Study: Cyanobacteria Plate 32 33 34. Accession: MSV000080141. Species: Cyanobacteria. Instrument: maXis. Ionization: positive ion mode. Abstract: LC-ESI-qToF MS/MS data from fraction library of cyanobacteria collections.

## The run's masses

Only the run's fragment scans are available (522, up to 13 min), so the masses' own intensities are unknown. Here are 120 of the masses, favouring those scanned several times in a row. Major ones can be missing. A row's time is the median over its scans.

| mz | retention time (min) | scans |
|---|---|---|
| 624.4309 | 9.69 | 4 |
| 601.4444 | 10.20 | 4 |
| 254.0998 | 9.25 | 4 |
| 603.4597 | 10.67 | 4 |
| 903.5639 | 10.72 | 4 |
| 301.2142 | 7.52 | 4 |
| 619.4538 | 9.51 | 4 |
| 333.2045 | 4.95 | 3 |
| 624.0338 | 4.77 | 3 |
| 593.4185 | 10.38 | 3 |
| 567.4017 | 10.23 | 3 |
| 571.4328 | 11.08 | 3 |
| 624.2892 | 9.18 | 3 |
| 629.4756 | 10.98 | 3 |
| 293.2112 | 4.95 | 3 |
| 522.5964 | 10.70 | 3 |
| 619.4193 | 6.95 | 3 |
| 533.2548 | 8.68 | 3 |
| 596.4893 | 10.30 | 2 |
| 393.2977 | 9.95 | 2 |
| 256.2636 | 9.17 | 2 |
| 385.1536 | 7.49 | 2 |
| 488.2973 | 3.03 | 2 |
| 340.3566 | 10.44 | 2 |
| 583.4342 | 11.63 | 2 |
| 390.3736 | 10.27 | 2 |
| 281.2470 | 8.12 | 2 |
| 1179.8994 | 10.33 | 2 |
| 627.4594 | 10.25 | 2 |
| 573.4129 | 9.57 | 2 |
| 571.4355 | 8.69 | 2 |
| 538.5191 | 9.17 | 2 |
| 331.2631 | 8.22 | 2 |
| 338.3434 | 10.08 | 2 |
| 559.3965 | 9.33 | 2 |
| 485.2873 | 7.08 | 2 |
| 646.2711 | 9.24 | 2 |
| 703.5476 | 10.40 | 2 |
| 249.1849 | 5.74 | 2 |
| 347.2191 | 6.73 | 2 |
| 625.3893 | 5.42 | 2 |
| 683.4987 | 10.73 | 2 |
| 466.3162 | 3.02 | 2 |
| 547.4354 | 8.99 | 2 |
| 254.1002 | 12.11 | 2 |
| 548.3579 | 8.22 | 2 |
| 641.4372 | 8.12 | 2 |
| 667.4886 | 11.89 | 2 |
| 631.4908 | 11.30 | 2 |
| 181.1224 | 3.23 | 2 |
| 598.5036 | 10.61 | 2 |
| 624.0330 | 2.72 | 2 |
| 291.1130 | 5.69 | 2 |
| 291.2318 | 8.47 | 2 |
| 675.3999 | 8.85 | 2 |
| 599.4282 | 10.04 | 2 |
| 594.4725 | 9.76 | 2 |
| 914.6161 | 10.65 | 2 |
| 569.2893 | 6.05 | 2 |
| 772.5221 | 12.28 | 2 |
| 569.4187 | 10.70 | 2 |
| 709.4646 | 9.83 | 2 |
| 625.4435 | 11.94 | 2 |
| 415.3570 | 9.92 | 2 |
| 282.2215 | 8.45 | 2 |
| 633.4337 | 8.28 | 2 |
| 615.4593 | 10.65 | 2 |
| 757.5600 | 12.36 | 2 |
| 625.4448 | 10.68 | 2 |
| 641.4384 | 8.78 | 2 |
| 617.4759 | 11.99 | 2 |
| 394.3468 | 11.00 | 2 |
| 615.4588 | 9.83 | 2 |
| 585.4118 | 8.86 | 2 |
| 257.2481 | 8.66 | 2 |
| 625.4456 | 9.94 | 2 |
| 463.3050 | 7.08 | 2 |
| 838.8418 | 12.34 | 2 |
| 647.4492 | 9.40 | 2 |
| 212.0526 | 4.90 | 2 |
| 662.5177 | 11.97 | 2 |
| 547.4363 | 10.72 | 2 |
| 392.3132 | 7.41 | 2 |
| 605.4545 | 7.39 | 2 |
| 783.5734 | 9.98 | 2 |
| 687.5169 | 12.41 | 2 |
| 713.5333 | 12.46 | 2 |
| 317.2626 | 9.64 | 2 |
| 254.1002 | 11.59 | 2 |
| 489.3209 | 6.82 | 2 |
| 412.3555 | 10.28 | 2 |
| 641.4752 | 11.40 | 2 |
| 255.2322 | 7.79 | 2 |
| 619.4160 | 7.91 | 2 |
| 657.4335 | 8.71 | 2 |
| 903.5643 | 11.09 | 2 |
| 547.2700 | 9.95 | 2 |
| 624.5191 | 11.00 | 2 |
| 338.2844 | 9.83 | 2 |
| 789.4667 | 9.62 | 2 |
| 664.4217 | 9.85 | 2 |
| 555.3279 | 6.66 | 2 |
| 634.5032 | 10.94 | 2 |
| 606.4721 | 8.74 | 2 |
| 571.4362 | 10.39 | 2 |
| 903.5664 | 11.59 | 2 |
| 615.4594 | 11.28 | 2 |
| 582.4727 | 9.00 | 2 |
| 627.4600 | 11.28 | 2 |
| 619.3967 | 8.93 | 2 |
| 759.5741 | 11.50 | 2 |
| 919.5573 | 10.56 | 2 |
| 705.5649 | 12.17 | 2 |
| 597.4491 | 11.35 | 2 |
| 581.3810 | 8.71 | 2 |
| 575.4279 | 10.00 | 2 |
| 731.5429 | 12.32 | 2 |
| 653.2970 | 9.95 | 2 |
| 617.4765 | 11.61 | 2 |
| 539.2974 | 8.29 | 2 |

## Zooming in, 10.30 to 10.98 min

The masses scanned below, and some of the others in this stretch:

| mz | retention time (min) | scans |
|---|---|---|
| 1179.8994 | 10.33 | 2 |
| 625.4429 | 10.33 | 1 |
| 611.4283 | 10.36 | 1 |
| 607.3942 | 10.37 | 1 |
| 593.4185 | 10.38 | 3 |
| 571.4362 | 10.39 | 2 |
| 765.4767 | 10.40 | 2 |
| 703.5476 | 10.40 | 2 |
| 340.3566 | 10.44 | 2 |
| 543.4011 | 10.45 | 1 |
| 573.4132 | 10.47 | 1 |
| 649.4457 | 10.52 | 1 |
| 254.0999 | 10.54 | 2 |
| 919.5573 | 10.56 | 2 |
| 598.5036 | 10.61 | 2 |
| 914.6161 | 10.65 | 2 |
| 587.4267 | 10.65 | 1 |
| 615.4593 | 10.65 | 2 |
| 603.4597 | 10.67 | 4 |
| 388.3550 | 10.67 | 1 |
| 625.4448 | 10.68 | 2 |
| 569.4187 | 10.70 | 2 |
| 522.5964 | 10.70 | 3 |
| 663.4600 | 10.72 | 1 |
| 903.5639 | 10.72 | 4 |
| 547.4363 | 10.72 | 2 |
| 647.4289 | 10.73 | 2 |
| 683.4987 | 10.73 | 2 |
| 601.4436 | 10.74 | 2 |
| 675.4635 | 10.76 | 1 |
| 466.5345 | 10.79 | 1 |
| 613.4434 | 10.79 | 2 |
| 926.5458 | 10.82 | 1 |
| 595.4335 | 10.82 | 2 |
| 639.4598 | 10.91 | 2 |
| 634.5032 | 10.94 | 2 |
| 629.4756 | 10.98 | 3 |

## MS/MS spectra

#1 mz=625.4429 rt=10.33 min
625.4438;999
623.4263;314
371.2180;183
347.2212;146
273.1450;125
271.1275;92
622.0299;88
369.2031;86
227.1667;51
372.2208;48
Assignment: No annotation.

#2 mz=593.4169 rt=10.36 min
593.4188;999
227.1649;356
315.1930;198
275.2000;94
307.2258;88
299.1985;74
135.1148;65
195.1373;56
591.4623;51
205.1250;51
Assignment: Unknown.

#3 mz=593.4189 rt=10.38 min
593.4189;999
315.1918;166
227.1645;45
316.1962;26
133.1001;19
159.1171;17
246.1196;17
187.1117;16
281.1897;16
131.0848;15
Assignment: By mass alone: 159.1171 C12H15+, 131.0848 C10H11+.

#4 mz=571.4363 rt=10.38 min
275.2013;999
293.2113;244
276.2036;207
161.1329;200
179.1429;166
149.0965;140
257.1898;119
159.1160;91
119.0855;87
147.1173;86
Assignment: Best ion formula, uncertain: C36H59O5+. Confidence 0.70.
Annotated peaks:
293.2113 C18H29O3+
275.2013 C18H27O2+
257.1898 C18H25O+
179.1429 C12H19O+
161.1329 C12H17+
159.1160 C12H15+
149.0965 C10H13O+
147.1173 C11H15+
119.0855 C9H11+

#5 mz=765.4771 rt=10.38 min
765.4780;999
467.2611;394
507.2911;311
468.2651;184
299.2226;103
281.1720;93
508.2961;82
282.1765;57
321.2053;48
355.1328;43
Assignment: Likely formula C40H70O12 ([M+Na]+, ion C40H70NaO12+). Confidence 0.87.
Annotated peaks:
765.4780 C40H70NaO12+ precursor
507.2911 C26H44NaO8+
355.1328 C24H19O3+
299.2226 C17H31O4+
281.1720 C14H26NaO4+

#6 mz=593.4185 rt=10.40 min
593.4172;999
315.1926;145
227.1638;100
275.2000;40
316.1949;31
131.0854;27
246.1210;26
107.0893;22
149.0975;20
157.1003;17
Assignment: By mass alone: 131.0854 C10H11+.

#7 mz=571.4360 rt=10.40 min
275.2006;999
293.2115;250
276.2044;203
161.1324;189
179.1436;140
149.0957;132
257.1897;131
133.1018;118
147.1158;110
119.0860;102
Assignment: Best ion formula, uncertain: C36H59O5+. Confidence 0.70.
Annotated peaks:
293.2115 C18H29O3+
275.2006 C18H27O2+
257.1897 C18H25O+
179.1436 C12H19O+
161.1324 C12H17+
149.0957 C10H13O+
147.1158 C11H15+
133.1018 C10H13+
119.0860 C9H11+

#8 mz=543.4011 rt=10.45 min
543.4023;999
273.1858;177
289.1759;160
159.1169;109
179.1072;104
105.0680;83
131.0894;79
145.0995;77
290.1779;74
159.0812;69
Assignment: By mass alone: 159.1169 C12H15+.

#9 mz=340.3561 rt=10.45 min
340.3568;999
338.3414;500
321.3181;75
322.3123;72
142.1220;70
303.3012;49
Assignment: Composition C22H46NO+; not identified further. This scan alone may not settle the call.

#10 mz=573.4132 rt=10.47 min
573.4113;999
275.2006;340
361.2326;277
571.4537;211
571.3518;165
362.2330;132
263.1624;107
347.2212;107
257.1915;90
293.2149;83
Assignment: No annotation.

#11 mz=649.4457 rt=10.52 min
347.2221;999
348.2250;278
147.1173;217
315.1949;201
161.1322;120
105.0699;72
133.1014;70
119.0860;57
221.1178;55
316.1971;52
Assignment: By mass alone: 161.1322 C12H17+, 147.1173 C11H15+, 133.1014 C10H13+, 119.0860 C9H11+, 105.0699 C8H9+.

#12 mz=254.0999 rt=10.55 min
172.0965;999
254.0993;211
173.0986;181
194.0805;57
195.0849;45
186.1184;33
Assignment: Likely formula C10H17NO5 ([M+Na]+, ion C10H17NNaO5+). Confidence 0.78.
Annotated peaks:
254.0993 C10H17NNaO5+ precursor
194.0805 C10H12NO3+
172.0965 C8H14NO3+
Ranked candidates for C10H17NO5 [M+Na]+:
0.23 2-[acetyl(2-acetyloxyethyl)amino]ethyl acetate, CC(=O)OCCN(CCOC(C)=O)C(C)=O
0.07 CC(=O)OC1CN2CCC(O)C2C(O)C1O
0.05 (2-acetamido-3-acetyloxy-2-methylpropyl) acetate, CC(=O)NC(C)(COC(C)=O)COC(C)=O
0.04 CC(=O)OC1CCN2CC(O)C(O)C(O)C12
0.61 none of these

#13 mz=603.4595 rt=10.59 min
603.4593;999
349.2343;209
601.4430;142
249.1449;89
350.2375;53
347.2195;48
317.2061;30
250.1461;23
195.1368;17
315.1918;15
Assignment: Likely formula C35H64O6 ([M+Na]+, ion C35H64NaO6+). Confidence 0.96.
Annotated peaks:
603.4593 C35H64NaO6+ precursor
349.2343 C19H34NaO4+
347.2195 C19H32NaO4+
315.1918 C18H28NaO3+
249.1449 C13H22NaO3+
195.1368 C12H19O2+
Ranked candidates for C35H64O6 [M+Na]+:
0.07 CCCCCCCCCCCCCCCC(=O)OC(C=CC(O)C(=O)CCCCCCCC(=O)OC)CCCCC (in silico)
0.05 CCCCCCCCCCCCC1OC(C(O)CCCCCCCCCCC(O)CC2=CC(C)OC2=O)CCC1O
0.88 none of these

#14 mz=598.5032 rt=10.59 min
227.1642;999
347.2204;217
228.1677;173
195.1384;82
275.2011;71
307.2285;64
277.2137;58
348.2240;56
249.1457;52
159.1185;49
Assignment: Elutes with scan 13, and the two masses fit one molecule, C35H64O6, as [M+Na]+ there and [M+NH4]+ here. So this ion is probably C35H68NO6+.
Annotated peaks:
307.2285 C19H31O3+
275.2011 C18H27O2+
227.1642 C13H23O3+
195.1384 C12H19O2+

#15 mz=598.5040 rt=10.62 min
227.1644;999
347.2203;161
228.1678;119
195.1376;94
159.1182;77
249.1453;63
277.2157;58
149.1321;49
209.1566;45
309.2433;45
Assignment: Comes out with scan 13, and the two masses fit one molecule, C35H64O6, as [M+Na]+ there and [M+NH4]+ here. That would make the ion C35H68NO6+.
Annotated peaks:
309.2433 C19H33O3+
277.2157 C18H29O2+
227.1644 C13H23O3+
195.1376 C12H19O2+
149.1321 C11H17+

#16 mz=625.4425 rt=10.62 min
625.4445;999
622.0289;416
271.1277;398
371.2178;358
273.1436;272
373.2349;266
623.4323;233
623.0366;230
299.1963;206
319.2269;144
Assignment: Appears at about the same time as scan 13, and together they fit one molecule, C35H64O6, as [M+Na]+ there and [M+2Na-H]+ here. From this scan alone: Best ion formula, uncertain: C39H61O6+. This scan alone may not settle the call.

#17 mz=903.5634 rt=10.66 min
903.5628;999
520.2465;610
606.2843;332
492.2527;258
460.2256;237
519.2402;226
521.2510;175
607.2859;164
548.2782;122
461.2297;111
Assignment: Likely formula C55H74N4O7 ([M+H]+, ion C55H75N4O7+). Confidence 0.86. Class: Tetrapyrroles and derivatives.
Annotated peaks:
903.5628 C55H75N4O7+ precursor
606.2843 C38H40NO6+
492.2527 C33H34NO3+
Ranked candidates for C55H74N4O7 [M+H]+:
0.18 C=Cc1c(C)c2cc3nc(c4c5nc(cc6[nH]c(cc1[nH]2)c(C)c6CC)C(C)=C5C(=O)OC4(O)C(=O)OC)C(CCC(=O)OCC=C(C)CCCC(C)CCCC(C)CCCC(C)C)C3C
0.03 C=Cc1c(C)c2cc3nc(c4c5nc(cc6[nH]c(cc1[nH]2)c(C)c6CC)C(C)=C5C1(O)OOC41C(=O)OC)C(CCC(=O)OCC=C(C)CCCC(C)CCCC(C)CCCC(C)C)C3C
0.79 none of these

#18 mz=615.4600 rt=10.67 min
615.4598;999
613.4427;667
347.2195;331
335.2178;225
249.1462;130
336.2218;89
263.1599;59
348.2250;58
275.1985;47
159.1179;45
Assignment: Unassigned.

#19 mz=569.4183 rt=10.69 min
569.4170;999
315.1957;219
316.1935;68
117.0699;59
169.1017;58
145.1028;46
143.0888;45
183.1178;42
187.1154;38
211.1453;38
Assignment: Composition C34H58NaO5+; not identified further. Another ion of the same compound would help confirm this. Confidence 0.90.
Annotated peaks:
569.4170 C34H58NaO5+ precursor
315.1957 C20H27O3+
183.1178 C14H15+
169.1017 C13H13+
117.0699 C9H9+

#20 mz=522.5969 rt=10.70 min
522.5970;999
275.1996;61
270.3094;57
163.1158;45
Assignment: Best ion formula, uncertain: C36H76N+.

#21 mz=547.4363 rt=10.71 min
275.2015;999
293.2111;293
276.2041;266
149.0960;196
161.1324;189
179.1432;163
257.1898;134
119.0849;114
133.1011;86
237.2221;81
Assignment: Composition C34H59O5+; not identified further. Confidence 0.92.
Annotated peaks:
293.2111 C18H29O3+
275.2015 C18H27O2+
257.1898 C18H25O+
237.2221 C16H29O+
179.1432 C12H19O+
161.1324 C12H17+
149.0960 C10H13O+
133.1011 C10H13+
119.0849 C9H11+

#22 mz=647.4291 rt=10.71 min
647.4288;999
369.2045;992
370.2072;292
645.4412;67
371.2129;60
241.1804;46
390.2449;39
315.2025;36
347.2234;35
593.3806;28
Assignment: Best ion formula, uncertain: C39H60NaO6+. Another ion of the same compound would help confirm this. Confidence 0.74.
Annotated peaks:
647.4288 C39H60NaO6+ precursor
241.1804 C14H25O3+

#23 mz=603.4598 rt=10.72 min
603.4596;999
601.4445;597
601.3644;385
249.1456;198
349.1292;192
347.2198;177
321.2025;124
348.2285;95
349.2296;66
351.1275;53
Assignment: Composition C35H64NaO6+; not identified further. This scan alone may not settle the call.

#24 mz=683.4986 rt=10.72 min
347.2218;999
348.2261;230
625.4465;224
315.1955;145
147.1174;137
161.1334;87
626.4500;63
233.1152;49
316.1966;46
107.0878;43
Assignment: By mass alone: 161.1334 C12H17+, 147.1174 C11H15+.

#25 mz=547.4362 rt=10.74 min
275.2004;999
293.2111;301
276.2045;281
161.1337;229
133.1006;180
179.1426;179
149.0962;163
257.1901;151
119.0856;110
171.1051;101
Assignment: Composition C34H59O5+; not identified further. Confidence 0.92.
Annotated peaks:
293.2111 C18H29O3+
275.2004 C18H27O2+
257.1901 C18H25O+
179.1426 C12H19O+
149.0962 C10H13O+
133.1006 C10H13+
119.0856 C9H11+

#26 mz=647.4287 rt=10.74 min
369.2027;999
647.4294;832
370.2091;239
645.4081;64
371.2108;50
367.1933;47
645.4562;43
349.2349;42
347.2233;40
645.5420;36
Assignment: Best ion formula, uncertain: C39H60NaO6+.
Annotated peaks:
647.4294 C39H60NaO6+ precursor
370.2091 C21H31NaO4+•
369.2027 C21H30NaO4+

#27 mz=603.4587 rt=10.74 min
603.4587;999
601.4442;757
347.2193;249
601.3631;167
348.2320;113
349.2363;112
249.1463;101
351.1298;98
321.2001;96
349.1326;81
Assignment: Composition C35H64NaO6+; not identified further. This scan alone may not settle the call.

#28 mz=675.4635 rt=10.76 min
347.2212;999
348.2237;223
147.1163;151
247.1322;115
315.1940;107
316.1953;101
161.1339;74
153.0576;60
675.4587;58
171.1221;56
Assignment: By mass alone: 147.1163 C11H15+.

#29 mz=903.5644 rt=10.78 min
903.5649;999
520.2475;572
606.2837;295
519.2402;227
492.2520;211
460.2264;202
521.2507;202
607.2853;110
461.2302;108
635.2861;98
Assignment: Best ion formula, uncertain: C55H75N4O7+. This scan alone may not settle the call. Confidence 0.68.
Annotated peaks:
903.5649 C55H75N4O7+ precursor
635.2861 C37H39N4O6+
606.2837 C38H40NO6+
460.2264 C32H30NO2+

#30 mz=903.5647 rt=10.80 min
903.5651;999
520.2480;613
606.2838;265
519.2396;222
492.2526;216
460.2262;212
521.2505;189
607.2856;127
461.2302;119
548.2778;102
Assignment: Best ion formula, uncertain: C55H75N4O7+. Confidence 0.74. Class: Tetrapyrroles and derivatives. This scan alone may not settle the call.
Annotated peaks:
903.5651 C55H75N4O7+ precursor
606.2838 C38H40NO6+
520.2480 C34H34NO4+
492.2526 C33H34NO3+
460.2262 C32H30NO2+

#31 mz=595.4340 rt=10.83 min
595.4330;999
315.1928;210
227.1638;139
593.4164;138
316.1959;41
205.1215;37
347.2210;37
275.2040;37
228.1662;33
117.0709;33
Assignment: By mass alone: 117.0709 C9H9+.

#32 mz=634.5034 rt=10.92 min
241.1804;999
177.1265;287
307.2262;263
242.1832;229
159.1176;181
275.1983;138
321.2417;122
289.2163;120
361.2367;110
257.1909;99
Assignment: By mass alone: 159.1176 C12H15+.

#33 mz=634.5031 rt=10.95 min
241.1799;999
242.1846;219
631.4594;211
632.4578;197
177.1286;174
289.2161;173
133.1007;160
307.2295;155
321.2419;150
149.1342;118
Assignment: Best ion formula, uncertain: C38H68NO6+. Confidence 0.53.
Annotated peaks:
321.2419 C20H33O3+
307.2295 C22H29N+•
289.2161 C19H29O2+
241.1799 C14H25O3+
133.1007 C10H13+

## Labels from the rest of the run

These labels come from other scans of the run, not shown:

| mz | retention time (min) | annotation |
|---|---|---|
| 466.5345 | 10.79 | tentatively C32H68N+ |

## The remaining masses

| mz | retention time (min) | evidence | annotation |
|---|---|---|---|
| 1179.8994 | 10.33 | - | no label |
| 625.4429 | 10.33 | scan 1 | no label |
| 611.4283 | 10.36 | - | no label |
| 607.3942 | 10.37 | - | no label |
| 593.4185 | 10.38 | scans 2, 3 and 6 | no label |
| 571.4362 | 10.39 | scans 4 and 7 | tentatively C36H59O5+ |
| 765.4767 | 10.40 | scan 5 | probably C40H70O12 [M+Na]+ |
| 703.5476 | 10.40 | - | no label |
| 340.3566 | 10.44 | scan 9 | probably C22H46NO+ |
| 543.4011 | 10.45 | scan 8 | no label |
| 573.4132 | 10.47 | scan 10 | no label |
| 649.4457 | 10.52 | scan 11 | no label |
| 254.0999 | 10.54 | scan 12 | probably C10H17NO5 [M+Na]+ |
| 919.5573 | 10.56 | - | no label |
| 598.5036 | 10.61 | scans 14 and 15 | probably C35H64O6 [M+NH4]+ |
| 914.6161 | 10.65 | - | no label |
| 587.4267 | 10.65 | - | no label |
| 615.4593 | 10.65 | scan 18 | no label |
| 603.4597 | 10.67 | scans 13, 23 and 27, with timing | probably [M+Na]+ of the molecule that gives 598.5036 (C35H64O6) |
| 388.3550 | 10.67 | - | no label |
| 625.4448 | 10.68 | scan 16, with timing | tentatively C39H61O6+, though it may just be [M+2Na-H]+ of the molecule that gives 598.5036 (C35H64O6) |
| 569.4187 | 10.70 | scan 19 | probably C34H58NaO5+ |
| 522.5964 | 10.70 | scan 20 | tentatively C36H76N+ |
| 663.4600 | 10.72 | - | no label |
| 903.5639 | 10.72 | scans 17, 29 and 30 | probably C55H74N4O7 [M+H]+ |
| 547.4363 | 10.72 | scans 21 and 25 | C34H59O5+ |
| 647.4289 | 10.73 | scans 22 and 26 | tentatively C39H60NaO6+ |
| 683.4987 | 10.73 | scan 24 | no label |
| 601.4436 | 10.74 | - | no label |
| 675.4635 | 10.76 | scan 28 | no label |
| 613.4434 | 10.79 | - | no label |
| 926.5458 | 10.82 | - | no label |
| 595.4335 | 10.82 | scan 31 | no label |
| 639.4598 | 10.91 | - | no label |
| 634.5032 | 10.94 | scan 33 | tentatively C38H68NO6+ |
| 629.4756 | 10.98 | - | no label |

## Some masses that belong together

- At 10.61 min, 2 masses probably come from one molecule, C35H64O6: 598.5036 [M+NH4]+ and 603.4597 [M+Na]+.